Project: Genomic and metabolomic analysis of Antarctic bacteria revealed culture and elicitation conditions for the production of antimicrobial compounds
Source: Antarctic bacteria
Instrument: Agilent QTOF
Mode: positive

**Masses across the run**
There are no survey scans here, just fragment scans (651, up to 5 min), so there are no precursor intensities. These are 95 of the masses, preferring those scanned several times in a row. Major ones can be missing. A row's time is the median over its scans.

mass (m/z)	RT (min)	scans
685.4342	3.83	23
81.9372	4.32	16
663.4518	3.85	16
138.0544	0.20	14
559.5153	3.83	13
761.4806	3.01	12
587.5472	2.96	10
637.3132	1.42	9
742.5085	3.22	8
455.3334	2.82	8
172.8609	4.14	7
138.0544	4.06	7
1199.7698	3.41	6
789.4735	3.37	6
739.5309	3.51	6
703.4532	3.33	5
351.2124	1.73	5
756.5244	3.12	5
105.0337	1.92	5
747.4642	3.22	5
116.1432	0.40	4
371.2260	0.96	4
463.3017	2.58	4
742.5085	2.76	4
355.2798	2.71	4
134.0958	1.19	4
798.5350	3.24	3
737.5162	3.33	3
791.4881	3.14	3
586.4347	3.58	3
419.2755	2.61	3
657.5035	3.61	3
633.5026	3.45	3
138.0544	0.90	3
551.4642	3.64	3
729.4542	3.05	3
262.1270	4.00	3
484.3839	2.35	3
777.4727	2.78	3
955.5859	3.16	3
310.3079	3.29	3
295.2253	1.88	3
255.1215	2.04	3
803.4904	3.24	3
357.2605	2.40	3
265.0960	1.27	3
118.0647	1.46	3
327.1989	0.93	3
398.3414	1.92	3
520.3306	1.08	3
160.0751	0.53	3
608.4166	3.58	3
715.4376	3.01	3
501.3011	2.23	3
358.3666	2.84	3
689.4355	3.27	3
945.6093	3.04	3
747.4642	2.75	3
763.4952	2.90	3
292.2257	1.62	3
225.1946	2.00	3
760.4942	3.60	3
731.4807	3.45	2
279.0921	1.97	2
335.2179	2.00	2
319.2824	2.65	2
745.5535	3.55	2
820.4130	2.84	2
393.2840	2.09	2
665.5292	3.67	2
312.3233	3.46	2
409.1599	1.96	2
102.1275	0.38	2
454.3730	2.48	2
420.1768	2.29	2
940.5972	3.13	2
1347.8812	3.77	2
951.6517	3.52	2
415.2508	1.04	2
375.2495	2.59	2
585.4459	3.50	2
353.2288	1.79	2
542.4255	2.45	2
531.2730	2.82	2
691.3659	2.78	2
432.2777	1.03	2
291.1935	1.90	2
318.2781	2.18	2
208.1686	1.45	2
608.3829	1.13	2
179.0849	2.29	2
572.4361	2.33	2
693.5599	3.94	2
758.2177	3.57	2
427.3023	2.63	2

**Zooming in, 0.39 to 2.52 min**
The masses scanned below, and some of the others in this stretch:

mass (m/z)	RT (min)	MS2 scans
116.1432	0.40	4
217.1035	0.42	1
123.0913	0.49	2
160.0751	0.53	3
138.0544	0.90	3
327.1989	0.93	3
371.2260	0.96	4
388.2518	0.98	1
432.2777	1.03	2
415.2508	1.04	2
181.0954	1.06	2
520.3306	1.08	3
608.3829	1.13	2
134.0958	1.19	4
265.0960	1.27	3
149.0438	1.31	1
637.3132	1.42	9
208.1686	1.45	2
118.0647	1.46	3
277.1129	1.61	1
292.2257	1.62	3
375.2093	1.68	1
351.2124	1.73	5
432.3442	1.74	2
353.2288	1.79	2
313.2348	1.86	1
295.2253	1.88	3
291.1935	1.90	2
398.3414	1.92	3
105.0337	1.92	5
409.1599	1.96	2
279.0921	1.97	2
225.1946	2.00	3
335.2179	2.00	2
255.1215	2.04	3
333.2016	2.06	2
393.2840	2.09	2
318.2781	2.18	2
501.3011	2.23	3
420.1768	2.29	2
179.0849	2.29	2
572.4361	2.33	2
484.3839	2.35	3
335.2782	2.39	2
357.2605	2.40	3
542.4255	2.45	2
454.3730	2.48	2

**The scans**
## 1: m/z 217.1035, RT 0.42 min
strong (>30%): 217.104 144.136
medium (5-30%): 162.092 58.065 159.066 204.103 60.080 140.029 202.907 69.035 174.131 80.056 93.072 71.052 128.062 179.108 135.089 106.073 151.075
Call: By mass alone: 69.035 C4H5O+, 60.080 C3H10N+, 58.065 C3H8N+. No confident formula. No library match.

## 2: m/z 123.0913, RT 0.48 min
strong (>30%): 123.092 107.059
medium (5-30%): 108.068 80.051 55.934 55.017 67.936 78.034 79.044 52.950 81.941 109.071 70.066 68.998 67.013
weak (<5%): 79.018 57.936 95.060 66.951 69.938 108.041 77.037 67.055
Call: Ion C7H11N2+, likely [M+H]+ of C7H10N2; structure open.

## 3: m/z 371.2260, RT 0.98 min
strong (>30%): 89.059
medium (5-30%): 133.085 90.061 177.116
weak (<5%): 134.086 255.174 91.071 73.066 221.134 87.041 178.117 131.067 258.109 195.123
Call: Best structure, with high confidence: Octaethylene glycol, OCCOCCOCCOCCOCCOCCOCCOCCO (C16H34O9, [M+H]+). Likely class: Organooxygen compounds.
Possible structures for C16H34O9 [M+H]+ (probability): Octaethylene glycol, OCCOCCOCCOCCOCCOCCOCCOCCO 0.91; something else 0.09
Assigned peaks: 89.059 C4H9O2+; 133.085 C6H13O3+

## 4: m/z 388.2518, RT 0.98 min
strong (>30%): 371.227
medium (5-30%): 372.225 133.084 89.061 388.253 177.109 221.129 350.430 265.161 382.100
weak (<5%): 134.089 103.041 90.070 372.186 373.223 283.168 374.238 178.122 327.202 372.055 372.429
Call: Comes out with scan 3, and together they fit one molecule, C16H34O9, as [M+H]+ there and [M+NH4]+ here. So this ion is probably C16H38NO9+.
Assigned peaks: 371.227 C16H35O9+ loss of NH3; 372.225 C15H34NO9+ loss of CH4; 388.253 C16H38NO9+ precursor

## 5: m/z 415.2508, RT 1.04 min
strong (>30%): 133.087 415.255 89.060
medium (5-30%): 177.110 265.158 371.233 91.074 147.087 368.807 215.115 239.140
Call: [M+H]+ of C18H38O10, probably Nonaethylene glycol, OCCOCCOCCOCCOCCOCCOCCOCCOCCO.
Possible structures for C18H38O10 [M+H]+ (probability): Nonaethylene glycol, OCCOCCOCCOCCOCCOCCOCCOCCOCCO 0.81; something else 0.19
Assigned peaks: 89.060 C4H9O2+; 91.074 C4H11O2+; 133.087 C6H13O3+; 177.110 C8H17O4+; 415.255 C18H39O10+ precursor

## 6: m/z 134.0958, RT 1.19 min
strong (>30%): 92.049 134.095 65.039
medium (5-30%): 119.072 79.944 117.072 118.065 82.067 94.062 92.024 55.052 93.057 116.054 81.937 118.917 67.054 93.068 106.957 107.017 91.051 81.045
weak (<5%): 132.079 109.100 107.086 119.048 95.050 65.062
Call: Ion C9H12N+, likely [M+H]+ of C9H11N; structure open.
Assigned peaks: 65.039 C5H5+ loss of C4H7N; 67.054 C5H7+ loss of C4H5N; 92.049 C6H6N+ loss of C3H6; 93.068 C7H9+ loss of C2H3N; 118.065 C8H8N+ loss of CH4; 134.095 C9H12N+ precursor

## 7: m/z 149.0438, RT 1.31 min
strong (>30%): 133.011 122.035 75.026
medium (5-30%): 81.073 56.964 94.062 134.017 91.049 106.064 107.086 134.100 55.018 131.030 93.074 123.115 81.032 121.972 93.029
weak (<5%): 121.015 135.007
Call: By mass alone: 55.018 C3H3O+. No confident formula. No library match.

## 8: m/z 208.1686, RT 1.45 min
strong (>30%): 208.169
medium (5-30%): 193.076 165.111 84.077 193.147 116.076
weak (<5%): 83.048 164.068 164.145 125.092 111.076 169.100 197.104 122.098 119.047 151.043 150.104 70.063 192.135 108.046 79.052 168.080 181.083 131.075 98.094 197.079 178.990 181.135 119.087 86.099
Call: Ion formula probably C13H22NO+. A better scan would help confirm this.

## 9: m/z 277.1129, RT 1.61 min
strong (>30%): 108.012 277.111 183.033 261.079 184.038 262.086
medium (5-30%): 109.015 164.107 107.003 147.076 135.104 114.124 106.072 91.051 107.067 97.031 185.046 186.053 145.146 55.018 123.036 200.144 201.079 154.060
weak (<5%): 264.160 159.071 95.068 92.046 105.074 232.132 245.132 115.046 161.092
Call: The ion is C19H18P+.

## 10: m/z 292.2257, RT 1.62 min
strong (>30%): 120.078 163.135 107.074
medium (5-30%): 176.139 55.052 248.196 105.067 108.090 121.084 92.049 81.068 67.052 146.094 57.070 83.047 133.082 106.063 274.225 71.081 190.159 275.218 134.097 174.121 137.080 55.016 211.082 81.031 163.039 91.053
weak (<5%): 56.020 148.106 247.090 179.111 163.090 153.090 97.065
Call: Ion formula probably C18H30NO2+. Some main peaks are unassigned, so the spectrum may be mixed.

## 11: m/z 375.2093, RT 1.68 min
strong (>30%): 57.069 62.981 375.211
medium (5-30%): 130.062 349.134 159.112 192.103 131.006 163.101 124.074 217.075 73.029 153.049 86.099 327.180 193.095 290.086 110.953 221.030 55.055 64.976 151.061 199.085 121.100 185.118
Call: By mass alone: 73.029 C3H5O2+, 57.069 C4H9+, 55.055 C4H7+. No confident formula. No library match.

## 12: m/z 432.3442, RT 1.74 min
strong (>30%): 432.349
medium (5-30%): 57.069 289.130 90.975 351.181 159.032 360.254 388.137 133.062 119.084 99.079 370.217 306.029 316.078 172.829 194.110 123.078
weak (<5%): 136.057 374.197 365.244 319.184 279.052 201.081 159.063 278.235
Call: Ion formula probably C27H46NO3+. A better scan would help confirm this.

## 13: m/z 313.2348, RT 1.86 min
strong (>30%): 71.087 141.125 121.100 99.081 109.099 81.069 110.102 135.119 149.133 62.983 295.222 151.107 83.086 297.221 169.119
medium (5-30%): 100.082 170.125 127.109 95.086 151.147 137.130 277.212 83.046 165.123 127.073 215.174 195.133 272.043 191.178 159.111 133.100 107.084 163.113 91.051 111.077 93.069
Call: Ion formula probably C18H33O4+. Some main peaks are unassigned, so the spectrum may be mixed.

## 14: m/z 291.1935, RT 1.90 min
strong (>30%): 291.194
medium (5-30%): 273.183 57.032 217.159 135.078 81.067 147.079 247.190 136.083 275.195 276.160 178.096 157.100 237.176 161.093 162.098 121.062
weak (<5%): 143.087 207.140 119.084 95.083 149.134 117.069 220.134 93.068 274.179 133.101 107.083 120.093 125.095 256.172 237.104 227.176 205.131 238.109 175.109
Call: Ion formula probably C18H27O3+.

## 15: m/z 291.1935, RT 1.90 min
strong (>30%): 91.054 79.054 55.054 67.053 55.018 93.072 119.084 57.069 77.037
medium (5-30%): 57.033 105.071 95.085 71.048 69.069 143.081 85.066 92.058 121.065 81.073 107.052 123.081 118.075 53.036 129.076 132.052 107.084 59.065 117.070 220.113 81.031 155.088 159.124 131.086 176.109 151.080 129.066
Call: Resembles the [M+H]+ spectrum of Oxandrolone (CC12COC(=O)CC1CCC1C2CCC2(C)C1CCC2(C)O, m/z 307.2268); the precursor differs by -CH4. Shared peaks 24, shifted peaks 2. That gives C18H26O3 ([M+H]+). Treat the relationship as a lead only.
Assigned peaks: 55.018 C3H3O+; 55.054 C4H7+; 57.069 C4H9+; 67.053 C5H7+; 69.069 C5H9+; 71.048 C4H7O+; 77.037 C6H5+; 79.054 C6H7+; 91.054 C7H7+; 95.085 C7H11+; 105.071 C8H9+; 107.084 C8H11+; 117.070 C9H9+; 119.084 C9H11+; 131.086 C10H11+

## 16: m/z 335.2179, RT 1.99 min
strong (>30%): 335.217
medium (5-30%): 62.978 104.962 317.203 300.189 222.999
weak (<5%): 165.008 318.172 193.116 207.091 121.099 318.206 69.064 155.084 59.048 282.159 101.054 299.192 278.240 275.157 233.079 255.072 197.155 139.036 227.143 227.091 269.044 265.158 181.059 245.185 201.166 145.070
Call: Ion formula probably C18H32NaO4+. Another ion of the same compound would help confirm this.

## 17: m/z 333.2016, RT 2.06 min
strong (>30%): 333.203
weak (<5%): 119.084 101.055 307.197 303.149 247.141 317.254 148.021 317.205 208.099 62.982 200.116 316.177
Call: Ion formula probably C18H30NaO4+. Another ion of the same compound would help confirm this.

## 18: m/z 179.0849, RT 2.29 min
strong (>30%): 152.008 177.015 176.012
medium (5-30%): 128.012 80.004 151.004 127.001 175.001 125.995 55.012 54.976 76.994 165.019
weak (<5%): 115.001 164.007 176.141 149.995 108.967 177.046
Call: The ion is C14H11+. A better scan would help confirm this.

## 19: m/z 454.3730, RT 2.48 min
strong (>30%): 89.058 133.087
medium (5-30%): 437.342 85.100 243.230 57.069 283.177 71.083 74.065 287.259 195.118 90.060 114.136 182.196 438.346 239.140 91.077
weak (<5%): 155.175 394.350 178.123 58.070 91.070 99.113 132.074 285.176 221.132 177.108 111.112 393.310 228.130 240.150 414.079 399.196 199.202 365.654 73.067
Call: The ion is C23H52NO7+.
Assigned peaks: 57.069 C4H9+; 85.100 C6H13+; 89.058 C4H9O2+; 243.230 C15H31O2+; 283.177 C12H27O7+; 437.342 C23H49O7+ loss of NH3

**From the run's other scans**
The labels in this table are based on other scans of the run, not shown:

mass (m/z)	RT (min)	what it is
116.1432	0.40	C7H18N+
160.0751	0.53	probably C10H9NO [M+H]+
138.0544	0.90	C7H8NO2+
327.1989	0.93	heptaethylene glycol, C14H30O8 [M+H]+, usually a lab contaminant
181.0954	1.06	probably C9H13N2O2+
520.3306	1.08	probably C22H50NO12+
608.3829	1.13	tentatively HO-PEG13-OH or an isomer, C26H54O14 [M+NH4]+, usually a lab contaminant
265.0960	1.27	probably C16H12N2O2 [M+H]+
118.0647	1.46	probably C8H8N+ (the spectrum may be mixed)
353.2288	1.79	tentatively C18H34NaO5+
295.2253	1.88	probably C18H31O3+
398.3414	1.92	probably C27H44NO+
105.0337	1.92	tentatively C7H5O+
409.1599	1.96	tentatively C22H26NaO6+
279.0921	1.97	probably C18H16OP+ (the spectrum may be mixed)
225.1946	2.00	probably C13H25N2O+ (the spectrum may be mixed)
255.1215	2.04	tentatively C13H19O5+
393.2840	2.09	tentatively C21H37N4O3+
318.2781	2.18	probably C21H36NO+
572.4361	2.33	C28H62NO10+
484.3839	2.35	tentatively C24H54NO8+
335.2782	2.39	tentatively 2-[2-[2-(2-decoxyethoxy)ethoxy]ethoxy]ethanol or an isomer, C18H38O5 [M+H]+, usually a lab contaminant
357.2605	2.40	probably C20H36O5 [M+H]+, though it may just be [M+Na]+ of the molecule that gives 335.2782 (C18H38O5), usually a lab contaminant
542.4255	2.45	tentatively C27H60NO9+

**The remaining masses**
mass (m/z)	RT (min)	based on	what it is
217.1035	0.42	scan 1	unknown
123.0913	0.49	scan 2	probably C7H10N2 [M+H]+
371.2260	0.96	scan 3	Octaethylene glycol, C16H34O9 [M+H]+, usually a lab contaminant
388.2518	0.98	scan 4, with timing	probably [M+NH4]+ of the molecule that gives 371.2260 (Octaethylene glycol), usually a lab contaminant
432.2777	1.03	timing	probably [M+NH4]+ of the molecule that gives 415.2508 (likely Nonaethylene glycol), usually a lab contaminant
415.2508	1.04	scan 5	likely Nonaethylene glycol, C18H38O10 [M+H]+, usually a lab contaminant
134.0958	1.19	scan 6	probably C9H11N [M+H]+
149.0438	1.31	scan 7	unknown
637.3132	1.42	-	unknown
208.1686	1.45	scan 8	tentatively C13H22NO+
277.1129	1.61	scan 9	probably C19H18P+
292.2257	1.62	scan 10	tentatively C18H30NO2+ (the spectrum may be mixed)
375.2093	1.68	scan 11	unknown
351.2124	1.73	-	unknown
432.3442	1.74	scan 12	tentatively C27H46NO3+
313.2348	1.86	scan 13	tentatively C18H33O4+ (the spectrum may be mixed)
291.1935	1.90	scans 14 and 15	probably C18H26O3 [M+H]+
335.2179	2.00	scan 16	tentatively C18H32NaO4+
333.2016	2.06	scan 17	tentatively C18H30NaO4+
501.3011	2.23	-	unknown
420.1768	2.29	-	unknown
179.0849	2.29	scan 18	probably C14H11+
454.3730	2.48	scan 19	C23H52NO7+

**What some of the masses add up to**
- At 0.96 min, 2 masses probably come from one molecule, Octaethylene glycol (C16H34O9), usually a lab contaminant: 371.2260 [M+H]+ and 388.2518 [M+NH4]+.
- At 1.04 min, 2 masses probably come from one molecule, likely Nonaethylene glycol (C18H38O10), usually a lab contaminant: 415.2508 [M+H]+ and 432.2777 [M+NH4]+.